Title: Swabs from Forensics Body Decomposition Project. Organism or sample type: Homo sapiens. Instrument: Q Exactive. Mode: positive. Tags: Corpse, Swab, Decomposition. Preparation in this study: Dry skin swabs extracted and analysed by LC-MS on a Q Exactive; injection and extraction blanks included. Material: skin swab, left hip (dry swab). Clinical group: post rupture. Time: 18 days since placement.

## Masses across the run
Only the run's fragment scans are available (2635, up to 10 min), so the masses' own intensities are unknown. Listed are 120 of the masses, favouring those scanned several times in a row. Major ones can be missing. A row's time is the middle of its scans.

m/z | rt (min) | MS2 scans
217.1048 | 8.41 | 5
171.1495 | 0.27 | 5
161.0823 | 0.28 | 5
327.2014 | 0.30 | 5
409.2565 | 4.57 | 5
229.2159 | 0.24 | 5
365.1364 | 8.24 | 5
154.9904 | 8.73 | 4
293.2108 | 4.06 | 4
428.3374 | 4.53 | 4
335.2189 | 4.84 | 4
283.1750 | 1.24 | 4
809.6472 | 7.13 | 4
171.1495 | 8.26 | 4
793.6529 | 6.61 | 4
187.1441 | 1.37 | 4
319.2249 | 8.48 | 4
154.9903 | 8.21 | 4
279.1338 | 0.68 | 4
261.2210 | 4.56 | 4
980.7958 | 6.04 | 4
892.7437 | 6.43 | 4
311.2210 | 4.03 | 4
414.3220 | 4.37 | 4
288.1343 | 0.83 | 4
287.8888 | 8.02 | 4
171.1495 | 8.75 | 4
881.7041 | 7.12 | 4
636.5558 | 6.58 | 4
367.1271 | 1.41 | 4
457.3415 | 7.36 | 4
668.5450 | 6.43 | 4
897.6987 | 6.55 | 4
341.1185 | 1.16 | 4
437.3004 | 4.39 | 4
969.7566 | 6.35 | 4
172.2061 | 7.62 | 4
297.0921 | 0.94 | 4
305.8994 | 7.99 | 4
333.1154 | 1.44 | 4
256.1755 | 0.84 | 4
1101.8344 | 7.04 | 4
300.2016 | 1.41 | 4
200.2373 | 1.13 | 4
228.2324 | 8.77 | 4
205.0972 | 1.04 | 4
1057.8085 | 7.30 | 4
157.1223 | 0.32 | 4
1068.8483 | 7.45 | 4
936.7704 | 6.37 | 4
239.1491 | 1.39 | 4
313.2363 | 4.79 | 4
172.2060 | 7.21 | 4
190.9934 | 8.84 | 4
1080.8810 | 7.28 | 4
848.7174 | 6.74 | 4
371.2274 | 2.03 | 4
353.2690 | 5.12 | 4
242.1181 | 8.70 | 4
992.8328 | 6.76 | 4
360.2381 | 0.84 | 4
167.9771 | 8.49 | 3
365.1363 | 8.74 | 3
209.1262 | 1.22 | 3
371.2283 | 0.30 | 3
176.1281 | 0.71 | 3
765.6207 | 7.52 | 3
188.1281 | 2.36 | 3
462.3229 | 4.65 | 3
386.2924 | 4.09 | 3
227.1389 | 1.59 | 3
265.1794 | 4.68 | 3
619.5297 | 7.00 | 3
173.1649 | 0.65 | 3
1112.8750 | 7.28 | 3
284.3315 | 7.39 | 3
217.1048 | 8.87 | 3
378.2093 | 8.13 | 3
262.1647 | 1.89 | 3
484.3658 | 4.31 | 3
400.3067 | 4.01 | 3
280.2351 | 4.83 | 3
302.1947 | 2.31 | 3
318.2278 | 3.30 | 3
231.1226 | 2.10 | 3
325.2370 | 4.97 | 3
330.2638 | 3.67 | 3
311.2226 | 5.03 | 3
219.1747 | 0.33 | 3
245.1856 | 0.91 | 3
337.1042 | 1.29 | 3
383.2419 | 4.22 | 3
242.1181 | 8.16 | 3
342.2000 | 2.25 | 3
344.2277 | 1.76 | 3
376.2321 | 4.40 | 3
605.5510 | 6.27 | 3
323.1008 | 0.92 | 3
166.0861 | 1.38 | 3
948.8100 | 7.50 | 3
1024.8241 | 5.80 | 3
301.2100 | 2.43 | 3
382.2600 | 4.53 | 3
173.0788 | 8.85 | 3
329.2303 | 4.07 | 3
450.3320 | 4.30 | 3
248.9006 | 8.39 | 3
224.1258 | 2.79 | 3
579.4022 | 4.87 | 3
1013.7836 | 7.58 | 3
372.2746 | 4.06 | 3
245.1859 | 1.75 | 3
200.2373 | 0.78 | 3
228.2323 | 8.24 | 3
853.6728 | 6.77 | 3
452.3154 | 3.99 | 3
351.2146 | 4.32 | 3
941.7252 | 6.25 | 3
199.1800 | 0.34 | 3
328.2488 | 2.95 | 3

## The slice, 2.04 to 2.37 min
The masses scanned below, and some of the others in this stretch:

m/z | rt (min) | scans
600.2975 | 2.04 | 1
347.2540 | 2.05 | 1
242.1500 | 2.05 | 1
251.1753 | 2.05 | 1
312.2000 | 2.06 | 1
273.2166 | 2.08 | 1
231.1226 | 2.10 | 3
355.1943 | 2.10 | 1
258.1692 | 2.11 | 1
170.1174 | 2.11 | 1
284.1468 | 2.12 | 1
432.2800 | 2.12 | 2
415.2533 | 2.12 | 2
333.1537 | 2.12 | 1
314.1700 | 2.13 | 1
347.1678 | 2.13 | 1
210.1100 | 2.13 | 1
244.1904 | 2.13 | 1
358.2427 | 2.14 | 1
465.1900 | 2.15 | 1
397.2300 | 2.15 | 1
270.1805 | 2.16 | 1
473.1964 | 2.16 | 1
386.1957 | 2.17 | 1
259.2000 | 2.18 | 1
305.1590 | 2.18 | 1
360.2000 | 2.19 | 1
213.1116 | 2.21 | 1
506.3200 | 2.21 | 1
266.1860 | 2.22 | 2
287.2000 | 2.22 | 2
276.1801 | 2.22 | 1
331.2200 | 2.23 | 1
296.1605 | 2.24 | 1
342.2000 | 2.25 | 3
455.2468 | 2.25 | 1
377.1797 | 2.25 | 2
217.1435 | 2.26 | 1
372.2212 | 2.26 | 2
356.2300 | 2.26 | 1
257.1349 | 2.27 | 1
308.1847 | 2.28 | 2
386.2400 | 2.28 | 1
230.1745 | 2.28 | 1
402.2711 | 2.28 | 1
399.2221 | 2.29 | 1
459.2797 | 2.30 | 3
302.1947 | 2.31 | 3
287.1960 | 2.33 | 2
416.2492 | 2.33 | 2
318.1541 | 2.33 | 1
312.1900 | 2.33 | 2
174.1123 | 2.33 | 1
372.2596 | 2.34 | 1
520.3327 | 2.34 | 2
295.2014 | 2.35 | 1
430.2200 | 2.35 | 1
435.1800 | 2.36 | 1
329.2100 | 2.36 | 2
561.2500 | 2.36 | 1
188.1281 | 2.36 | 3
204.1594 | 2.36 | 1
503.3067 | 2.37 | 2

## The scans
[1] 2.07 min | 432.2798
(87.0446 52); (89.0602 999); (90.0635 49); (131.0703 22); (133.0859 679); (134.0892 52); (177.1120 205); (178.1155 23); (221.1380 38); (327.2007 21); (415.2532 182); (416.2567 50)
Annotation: Likely Nonaethylene glycol, OCCOCCOCCOCCOCCOCCOCCOCCOCCO (C18H38O10, [M+NH4]+). Likely class: Organooxygen compounds.
Assigned peaks:
  87.0446 C4H7O2+
  89.0602 C4H9O2+ (piece *CCOCCO)
  133.0859 C6H13O3+ (piece *CCOCCOCCO)
  177.1120 C8H17O4+ (piece *CCOCCOCCOCCO)
  415.2532 C18H39O10+
Candidates for C18H38O10 [M+NH4]+, with the chance of each:
  0.88 Nonaethylene glycol, OCCOCCOCCOCCOCCOCCOCCOCCOCCO
  0.12 something else

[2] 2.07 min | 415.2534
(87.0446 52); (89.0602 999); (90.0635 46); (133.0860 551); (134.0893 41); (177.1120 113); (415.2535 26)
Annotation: Elutes with scan 1, and the two masses fit one molecule, C18H38O10, as [M+NH4]+ there and [M+H]+ here. C18H38O10, [M+H]+: Nonaethylene glycol or an isomer (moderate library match). OCCOCCOCCOCCOCCOCCOCCOCCOCCO. Class: Organic oxygen compounds > Organooxygen compounds.
Assigned peaks:
  87.0446 C4H7O2+
  89.0602 C4H9O2+
  133.0860 C6H13O3+
  177.1120 C8H17O4+
  415.2535 C18H39O10+ precursor

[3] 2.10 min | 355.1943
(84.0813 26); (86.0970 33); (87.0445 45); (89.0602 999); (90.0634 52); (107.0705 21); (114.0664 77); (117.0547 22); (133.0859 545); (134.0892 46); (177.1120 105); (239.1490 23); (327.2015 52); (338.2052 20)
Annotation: Tentative composition C15H31O9+. This ion alone may not settle the call.
Assigned peaks:
  87.0445 C4H7O2+
  89.0602 C4H9O2+
  133.0859 C6H13O3+
  177.1120 C8H17O4+
  327.2015 C14H31O8+

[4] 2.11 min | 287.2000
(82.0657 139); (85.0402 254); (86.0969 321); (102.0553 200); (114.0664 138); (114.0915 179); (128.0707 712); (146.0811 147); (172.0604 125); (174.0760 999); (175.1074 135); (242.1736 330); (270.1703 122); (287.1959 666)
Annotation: Fragments with one fitting formula: 86.0969 C5H12N+, 85.0402 C3H5N2O+, 82.0657 C5H8N+. Commonly read as 86.0969 (leucine or isoleucine immonium), though other structures fit. Formula: undetermined. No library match.

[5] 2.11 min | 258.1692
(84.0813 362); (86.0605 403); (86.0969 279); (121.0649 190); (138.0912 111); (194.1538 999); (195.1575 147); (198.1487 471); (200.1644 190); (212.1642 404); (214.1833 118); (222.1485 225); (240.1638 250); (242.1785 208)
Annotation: Likely formula C13H23NO4 ([M+H]+, ion C13H24NO4+).
Assigned peaks:
  84.0813 C5H10N+
  86.0605 C4H8NO+
  86.0969 C5H12N+
  121.0649 C8H9O+
  138.0912 C8H12NO+
  194.1538 C12H20NO+
  198.1487 C11H20NO2+
  200.1644 C11H22NO2+
  212.1642 C12H22NO2+
  222.1485 C13H20NO2+

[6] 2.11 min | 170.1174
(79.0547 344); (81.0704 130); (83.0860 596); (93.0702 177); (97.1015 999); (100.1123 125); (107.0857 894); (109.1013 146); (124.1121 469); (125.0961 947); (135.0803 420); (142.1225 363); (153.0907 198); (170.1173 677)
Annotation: The ion is C9H16NO2+.
Assigned peaks:
  79.0547 C6H7+
  81.0704 C6H9+
  83.0860 C6H11+
  93.0702 C7H9+
  97.1015 C7H13+
  100.1123 C6H14N+
  107.0857 C8H11+
  109.1013 C8H13+
  124.1121 C8H14N+
  125.0961 C8H13O+
  135.0803 C9H11O+
  142.1225 C8H16NO+
  153.0907 C9H13O2+
  170.1173 C9H16NO2+ precursor

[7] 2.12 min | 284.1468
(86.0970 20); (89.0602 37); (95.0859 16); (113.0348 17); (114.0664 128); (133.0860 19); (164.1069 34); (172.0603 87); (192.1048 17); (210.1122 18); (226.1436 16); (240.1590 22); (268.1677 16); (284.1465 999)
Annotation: Likely formula C12H23NO5 ([M+Na]+, ion C12H23NNaO5+). Likely class: Fatty Acyls. This ion alone may not settle the call.
Assigned peaks:
  86.0970 C5H12N+
  89.0602 C4H9O2+
  95.0859 C7H11+
  133.0860 C6H13O3+
  164.1069 C10H14NO+
  172.0603 C7H10NO4+
  210.1122 C11H16NO3+
  226.1436 C12H20NO3+
  284.1465 C12H23NNaO5+ precursor

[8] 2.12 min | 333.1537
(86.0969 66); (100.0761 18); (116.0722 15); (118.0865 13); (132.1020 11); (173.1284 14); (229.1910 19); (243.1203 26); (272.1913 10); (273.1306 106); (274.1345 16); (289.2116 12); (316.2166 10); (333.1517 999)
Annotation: Fragments with one fitting formula: 132.1020 C6H14NO2+, 118.0865 C5H12NO2+, 100.0761 C5H10NO+, 86.0969 C5H12N+. Commonly read as 86.0969 (leucine or isoleucine immonium), though other structures fit. Formula: undetermined. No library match.

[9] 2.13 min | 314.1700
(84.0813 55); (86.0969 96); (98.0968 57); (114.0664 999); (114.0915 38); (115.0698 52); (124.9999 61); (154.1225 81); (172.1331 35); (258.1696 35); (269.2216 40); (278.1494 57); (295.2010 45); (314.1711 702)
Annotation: Tentative formulas, best first: C14H24N3O5+, score 0.81. Top candidate: [M+H]+ of C14H23N3O5. If C14H24N3O5+: fragment formulas: 278.1494 C14H20N3O3+, 154.1225 C9H16NO+, 114.0664 C4H8N3O+, 98.0968 C6H12N+, 86.0969 C5H12N+, 84.0813 C5H10N+. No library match.

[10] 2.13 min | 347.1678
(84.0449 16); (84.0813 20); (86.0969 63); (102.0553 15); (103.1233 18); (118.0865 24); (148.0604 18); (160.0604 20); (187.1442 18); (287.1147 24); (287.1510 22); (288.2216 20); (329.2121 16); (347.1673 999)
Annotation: Fragments with one fitting formula: 118.0865 C5H12NO2+, 103.1233 C5H15N2+, 102.0553 C4H8NO2+, 86.0969 C5H12N+, 84.0813 C5H10N+, 84.0449 C4H6NO+. Commonly read as 86.0969 (leucine or isoleucine immonium), 84.0813 (lysine or pipecolate immonium), 84.0449 (glutamate or glutamine fragment), though other structures fit. Formula: undetermined. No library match.

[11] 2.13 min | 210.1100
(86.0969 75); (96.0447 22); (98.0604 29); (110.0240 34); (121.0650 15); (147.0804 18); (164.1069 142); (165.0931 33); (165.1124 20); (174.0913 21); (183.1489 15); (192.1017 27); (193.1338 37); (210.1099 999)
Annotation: The ion is C9H17NNaO3+. This ion alone may not settle the call.

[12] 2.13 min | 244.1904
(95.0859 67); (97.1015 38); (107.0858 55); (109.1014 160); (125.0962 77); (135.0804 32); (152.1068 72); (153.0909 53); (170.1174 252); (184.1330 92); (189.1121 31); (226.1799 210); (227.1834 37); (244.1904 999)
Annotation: The ion is C13H26NO3+.
Assigned peaks:
  95.0859 C7H11+
  97.1015 C7H13+
  107.0858 C8H11+
  109.1014 C8H13+
  125.0962 C8H13O+
  170.1174 C9H16NO2+
  184.1330 C10H18NO2+
  226.1799 C13H24NO2+
  244.1904 C13H26NO3+ precursor

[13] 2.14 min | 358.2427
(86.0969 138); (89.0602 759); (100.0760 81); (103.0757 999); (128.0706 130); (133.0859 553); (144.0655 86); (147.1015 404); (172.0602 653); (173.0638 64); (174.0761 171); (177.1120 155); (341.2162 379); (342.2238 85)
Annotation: The ion is C15H36NO8+. Likely class: Organooxygen compounds.
Assigned peaks:
  89.0602 C4H9O2+
  103.0757 C5H11O2+
  133.0859 C6H13O3+
  147.1015 C7H15O3+
  172.0602 C7H10NO4+
  174.0761 C7H12NO4+
  177.1120 C8H17O4+
  341.2162 C15H33O8+

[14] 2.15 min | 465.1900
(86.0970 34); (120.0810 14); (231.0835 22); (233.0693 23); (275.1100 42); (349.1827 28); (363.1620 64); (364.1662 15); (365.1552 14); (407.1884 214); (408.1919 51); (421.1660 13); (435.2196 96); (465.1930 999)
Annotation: Fragments with one fitting formula: 120.0810 C8H10N+, 86.0970 C5H12N+. Commonly read as 86.0970 (leucine or isoleucine immonium), though other structures fit. Formula: undetermined. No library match.

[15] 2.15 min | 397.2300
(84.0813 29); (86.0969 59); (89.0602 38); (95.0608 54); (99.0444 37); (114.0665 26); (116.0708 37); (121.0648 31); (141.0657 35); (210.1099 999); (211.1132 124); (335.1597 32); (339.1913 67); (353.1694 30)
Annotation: Likely formula C9H17NO3 ([2M+Na]+, ion C18H34N2NaO6+). Likely class: Fatty Acyls. This ion alone may not settle the call.
Assigned peaks:
  86.0969 C5H12N+
  95.0608 C5H7N2+
  210.1099 C9H17NNaO3+

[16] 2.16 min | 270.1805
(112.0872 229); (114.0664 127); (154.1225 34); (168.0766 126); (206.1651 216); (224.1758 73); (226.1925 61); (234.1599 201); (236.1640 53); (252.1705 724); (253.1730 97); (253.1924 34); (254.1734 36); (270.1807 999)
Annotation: Likely formula C13H23N3O3 ([M+H]+, ion C13H24N3O3+).
Assigned peaks:
  112.0872 C5H10N3+
  114.0664 C4H8N3O+
  154.1225 C9H16NO+
  168.0766 C7H10N3O2+
  206.1651 C12H20N3+
  224.1758 C12H22N3O+
  226.1925 C12H24N3O+
  234.1599 C13H20N3O+
  252.1705 C13H22N3O2+
  270.1807 C13H24N3O3+ precursor

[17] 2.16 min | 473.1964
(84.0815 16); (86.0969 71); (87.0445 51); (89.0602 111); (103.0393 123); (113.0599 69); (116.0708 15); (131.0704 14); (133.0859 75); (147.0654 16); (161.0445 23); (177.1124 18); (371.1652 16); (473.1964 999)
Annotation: Fragments with one fitting formula: 131.0704 C6H11O3+, 116.0708 C5H10NO2+, 113.0599 C6H9O2+, 103.0393 C4H7O3+, 89.0602 C4H9O2+, 87.0445 C4H7O2+, 86.0969 C5H12N+, 84.0815 C5H10N+. Commonly read as 89.0602 (polyethylene glycol unit), 86.0969 (leucine or isoleucine immonium), though other structures fit. Formula: undetermined. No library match.

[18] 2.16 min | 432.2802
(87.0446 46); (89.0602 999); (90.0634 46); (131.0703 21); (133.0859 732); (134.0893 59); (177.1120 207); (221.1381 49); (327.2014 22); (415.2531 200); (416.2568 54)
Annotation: Likely Nonaethylene glycol, OCCOCCOCCOCCOCCOCCOCCOCCOCCO (C18H38O10, [M+NH4]+). Likely class: Organooxygen compounds.
Assigned peaks:
  87.0446 C4H7O2+
  89.0602 C4H9O2+ (piece *CCOCCO)
  133.0859 C6H13O3+ (piece *CCOCCOCCO)
  177.1120 C8H17O4+ (piece *CCOCCOCCOCCO)
  221.1381 C10H21O5+ (piece *CCOCCOCCOCCOCCO)
  415.2531 C18H39O10+
Candidates for C18H38O10 [M+NH4]+, with the chance of each:
  0.88 Nonaethylene glycol, OCCOCCOCCOCCOCCOCCOCCOCCOCCO
  0.12 something else

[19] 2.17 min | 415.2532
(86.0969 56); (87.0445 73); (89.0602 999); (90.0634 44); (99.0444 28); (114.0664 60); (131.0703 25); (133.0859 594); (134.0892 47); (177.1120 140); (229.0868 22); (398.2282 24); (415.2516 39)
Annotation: Appears at about the same time as scan 1, and together they fit one molecule, C18H38O10, as [M+NH4]+ there and [M+H]+ here. C18H38O10, [M+H]+: Nonaethylene glycol or an isomer (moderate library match). OCCOCCOCCOCCOCCOCCOCCOCCOCCO. (Organic oxygen compounds / Organooxygen compounds).
Assigned peaks:
  87.0445 C4H7O2+
  89.0602 C4H9O2+
  131.0703 C6H11O3+
  133.0859 C6H13O3+
  177.1120 C8H17O4+
  415.2516 C18H39O10+ precursor

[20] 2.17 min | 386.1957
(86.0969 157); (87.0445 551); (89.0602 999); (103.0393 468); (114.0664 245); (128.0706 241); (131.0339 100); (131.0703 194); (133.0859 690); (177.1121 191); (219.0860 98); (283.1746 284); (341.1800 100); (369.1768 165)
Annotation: Fragments with one fitting formula: 128.0706 C6H10NO2+, 114.0664 C4H8N3O+, 103.0393 C4H7O3+, 89.0602 C4H9O2+, 87.0445 C4H7O2+, 86.0969 C5H12N+. Commonly read as 89.0602 (polyethylene glycol unit), 86.0969 (leucine or isoleucine immonium), though other structures fit. Formula: undetermined. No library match.

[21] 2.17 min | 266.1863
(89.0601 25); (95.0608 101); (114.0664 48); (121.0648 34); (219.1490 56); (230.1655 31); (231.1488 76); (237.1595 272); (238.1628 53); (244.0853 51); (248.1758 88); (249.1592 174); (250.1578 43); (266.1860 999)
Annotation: Formula C14H23N3O2 ([M+H]+), rings plus double bonds: 5. No structure assigned.
Assigned peaks:
  95.0608 C5H7N2+
  114.0664 C4H8N3O+
  121.0648 C8H9O+
  219.1490 C13H19N2O+
  230.1655 C14H20N3+
  231.1488 C14H19N2O+
  237.1595 C13H21N2O2+
  248.1758 C14H22N3O+
  249.1592 C14H21N2O2+
  266.1860 C14H24N3O2+ precursor

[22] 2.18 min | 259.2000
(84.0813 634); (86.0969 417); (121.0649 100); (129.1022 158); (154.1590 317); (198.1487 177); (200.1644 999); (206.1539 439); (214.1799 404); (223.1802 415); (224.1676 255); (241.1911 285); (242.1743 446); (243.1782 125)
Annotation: Mass differences fit NH3 to 242.1743, H2O to 241.1911, 2 H2O to 223.1802, CH3NO to 214.1799. Fragments with one fitting formula: 154.1590 C10H20N+. Formula: undetermined. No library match.

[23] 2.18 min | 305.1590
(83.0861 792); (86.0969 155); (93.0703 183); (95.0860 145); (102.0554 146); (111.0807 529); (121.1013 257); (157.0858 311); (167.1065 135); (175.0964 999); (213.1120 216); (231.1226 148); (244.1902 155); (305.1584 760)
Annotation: Ion C14H25O7+; neutral C14H24O7, RDBE 3; structure open.
Assigned peaks:
  83.0861 C6H11+
  93.0703 C7H9+
  95.0860 C7H11+
  111.0807 C7H11O+
  157.0858 C8H13O3+
  167.1065 C10H15O2+
  175.0964 C8H15O4+
  213.1120 C11H17O4+
  231.1226 C11H19O5+
  305.1584 C14H25O7+ precursor

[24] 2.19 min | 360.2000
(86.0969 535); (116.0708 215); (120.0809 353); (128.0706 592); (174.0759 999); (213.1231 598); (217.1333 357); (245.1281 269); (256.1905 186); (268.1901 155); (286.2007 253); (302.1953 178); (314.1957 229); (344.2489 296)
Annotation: Mass differences fit CH2O2 to 314.1957, C2H2O3 to 286.2007. Fragments with one fitting formula: 120.0809 C8H10N+, 116.0708 C5H10NO2+, 86.0969 C5H12N+. Commonly read as 120.0809 (phenylalanine immonium), 86.0969 (leucine or isoleucine immonium), though other structures fit. Formula: undetermined. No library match.

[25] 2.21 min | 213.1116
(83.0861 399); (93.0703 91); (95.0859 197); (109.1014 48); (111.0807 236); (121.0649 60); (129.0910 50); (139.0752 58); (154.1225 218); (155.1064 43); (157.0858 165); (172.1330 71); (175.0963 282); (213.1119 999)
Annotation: Fragments with one fitting formula: 121.0649 C8H9O+, 111.0807 C7H11O+, 109.1014 C8H13+, 95.0859 C7H11+, 93.0703 C7H9+, 83.0861 C6H11+. Formula: undetermined. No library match.

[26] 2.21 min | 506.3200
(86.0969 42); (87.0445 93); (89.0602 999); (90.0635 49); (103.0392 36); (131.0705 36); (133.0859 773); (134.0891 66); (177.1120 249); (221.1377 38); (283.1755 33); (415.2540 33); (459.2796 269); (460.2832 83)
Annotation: Likely formula C21H44O12 ([M+NH4]+, ion C21H48NO12+).
Assigned peaks:
  87.0445 C4H7O2+
  89.0602 C4H9O2+
  133.0859 C6H13O3+
  177.1120 C8H17O4+
  459.2796 C20H43O11+
Candidates for C21H44O12 [M+NH4]+, with the chance of each:
  0.09 OCCOCCOCCOCCOCCOCOCCOCCOCCOCCOCCO (in silico)
  0.08 OCCOCCOCC(COCCOCCO)(COCCOCCO)COCCOCCO
  0.04 OCCOCCOCCOCCOCCOCC(O)COCCOCCOCCOCCO (in silico)
  0.79 something else

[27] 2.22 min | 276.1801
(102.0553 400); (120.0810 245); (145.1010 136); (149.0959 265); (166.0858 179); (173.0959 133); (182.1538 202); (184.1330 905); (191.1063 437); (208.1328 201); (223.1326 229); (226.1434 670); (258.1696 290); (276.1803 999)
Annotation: Likely formula C13H25NO5 ([M+H]+, ion C13H26NO5+).
Assigned peaks:
  102.0553 C4H8NO2+
  120.0810 C8H10N+
  145.1010 C11H13+
  149.0959 C10H13O+
  173.0959 C12H13O+
  182.1538 C11H20NO+
  184.1330 C10H18NO2+
  191.1063 C12H15O2+
  208.1328 C12H18NO2+
  223.1326 C13H19O3+
  226.1434 C12H20NO3+
  258.1696 C13H24NO4+
  276.1803 C13H26NO5+ precursor

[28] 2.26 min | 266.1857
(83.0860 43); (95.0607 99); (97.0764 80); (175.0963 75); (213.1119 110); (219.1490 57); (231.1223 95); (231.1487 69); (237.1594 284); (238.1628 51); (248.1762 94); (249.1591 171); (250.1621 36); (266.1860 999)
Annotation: Mass differences fit NH3 to 249.1591, H2O to 248.1762, H2O + NH3 to 231.1487. Fragments with one fitting formula: 97.0764 C5H9N2+, 95.0607 C5H7N2+, 83.0860 C6H11+. Formula: undetermined. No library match.

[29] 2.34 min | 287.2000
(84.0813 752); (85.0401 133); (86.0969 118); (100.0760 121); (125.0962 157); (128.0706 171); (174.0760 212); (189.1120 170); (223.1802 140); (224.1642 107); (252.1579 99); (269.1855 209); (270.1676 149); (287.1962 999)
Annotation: Fragments with one fitting formula: 125.0962 C8H13O+, 86.0969 C5H12N+, 85.0401 C3H5N2O+, 84.0813 C5H10N+. Commonly read as 86.0969 (leucine or isoleucine immonium), 84.0813 (lysine or pipecolate immonium), though other structures fit. Formula: undetermined. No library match.

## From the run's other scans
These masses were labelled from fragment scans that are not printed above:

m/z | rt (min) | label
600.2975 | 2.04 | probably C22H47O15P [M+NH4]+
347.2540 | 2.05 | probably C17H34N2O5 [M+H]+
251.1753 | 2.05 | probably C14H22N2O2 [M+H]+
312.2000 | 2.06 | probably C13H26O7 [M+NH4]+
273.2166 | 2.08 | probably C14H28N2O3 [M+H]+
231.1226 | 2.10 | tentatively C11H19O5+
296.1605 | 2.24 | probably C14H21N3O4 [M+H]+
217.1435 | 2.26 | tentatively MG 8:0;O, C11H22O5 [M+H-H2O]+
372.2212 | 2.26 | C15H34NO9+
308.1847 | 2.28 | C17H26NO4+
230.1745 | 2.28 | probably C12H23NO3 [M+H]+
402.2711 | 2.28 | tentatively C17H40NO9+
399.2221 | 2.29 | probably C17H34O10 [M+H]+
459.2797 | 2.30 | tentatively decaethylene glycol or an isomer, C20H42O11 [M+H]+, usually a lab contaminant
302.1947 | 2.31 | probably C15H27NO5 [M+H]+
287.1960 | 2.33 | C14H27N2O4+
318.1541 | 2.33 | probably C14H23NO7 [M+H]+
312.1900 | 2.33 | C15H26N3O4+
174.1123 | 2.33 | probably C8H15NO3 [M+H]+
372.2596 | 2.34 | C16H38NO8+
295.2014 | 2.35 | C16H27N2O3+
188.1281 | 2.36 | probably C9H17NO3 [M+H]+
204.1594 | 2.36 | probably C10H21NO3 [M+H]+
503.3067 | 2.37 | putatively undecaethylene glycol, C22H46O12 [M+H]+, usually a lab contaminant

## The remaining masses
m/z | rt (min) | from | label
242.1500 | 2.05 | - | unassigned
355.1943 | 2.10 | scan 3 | tentatively C15H31O9+
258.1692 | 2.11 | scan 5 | probably C13H23NO4 [M+H]+
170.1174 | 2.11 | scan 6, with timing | probably [M+H-H2O]+ of the molecule that gives 397.2300 (C9H17NO3)
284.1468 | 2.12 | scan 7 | probably C12H23NO5 [M+Na]+
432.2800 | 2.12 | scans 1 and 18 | likely Nonaethylene glycol, C18H38O10 [M+NH4]+, usually a lab contaminant
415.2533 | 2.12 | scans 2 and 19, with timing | probably [M+H]+ of the molecule that gives 432.2800 (likely Nonaethylene glycol), usually a lab contaminant
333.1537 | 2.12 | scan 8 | unassigned
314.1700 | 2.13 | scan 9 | unassigned
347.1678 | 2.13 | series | likely an ethoxylated polymer, one of a series with steps of C2H4O
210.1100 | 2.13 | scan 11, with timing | probably [M+Na]+ of the molecule that gives 397.2300 (C9H17NO3)
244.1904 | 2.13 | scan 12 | C13H26NO3+
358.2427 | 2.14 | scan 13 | C15H36NO8+
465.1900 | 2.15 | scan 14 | unassigned
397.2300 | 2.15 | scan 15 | probably C9H17NO3 [2M+Na]+
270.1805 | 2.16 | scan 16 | probably C13H23N3O3 [M+H]+
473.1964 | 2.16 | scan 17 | unassigned
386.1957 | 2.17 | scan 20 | unassigned
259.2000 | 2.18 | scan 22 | unassigned
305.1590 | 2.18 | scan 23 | C14H25O7+
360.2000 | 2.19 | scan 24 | unassigned
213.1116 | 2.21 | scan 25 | unassigned
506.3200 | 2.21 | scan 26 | probably C21H44O12 [M+NH4]+
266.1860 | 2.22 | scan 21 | probably C14H23N3O2 [M+H]+
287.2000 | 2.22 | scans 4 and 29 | unassigned
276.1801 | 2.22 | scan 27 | probably C13H25NO5 [M+H]+
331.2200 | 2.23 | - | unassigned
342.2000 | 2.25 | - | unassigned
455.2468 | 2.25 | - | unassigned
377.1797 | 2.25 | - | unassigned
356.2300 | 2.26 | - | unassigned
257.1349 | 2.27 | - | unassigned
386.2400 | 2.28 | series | likely an ethoxylated polymer, one of a series with steps of C2H4O
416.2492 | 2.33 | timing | probably [M+NH4]+ of the molecule that gives 399.2221 (C17H34O10)
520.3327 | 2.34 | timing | probably [M+NH4]+ of the molecule that gives 503.3067 (putatively undecaethylene glycol), usually a lab contaminant
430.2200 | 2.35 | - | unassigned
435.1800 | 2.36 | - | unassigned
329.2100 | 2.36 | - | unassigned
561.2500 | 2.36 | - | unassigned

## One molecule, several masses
- At 2.12 min, 2 masses probably come from one molecule, likely Nonaethylene glycol (C18H38O10), usually a lab contaminant: 432.2800 [M+NH4]+ and 415.2533 [M+H]+.
- At 2.15 min, 3 masses probably come from one molecule, C9H17NO3: 397.2300 [2M+Na]+, 210.1100 [M+Na]+ and 170.1174 [M+H-H2O]+.
- At 2.29 min, 2 masses probably come from one molecule, C17H34O10: 399.2221 [M+H]+ and 416.2492 [M+NH4]+.
- At 2.37 min, 2 masses probably come from one molecule, putatively undecaethylene glycol (C22H46O12), usually a lab contaminant: 503.3067 [M+H]+ and 520.3327 [M+NH4]+.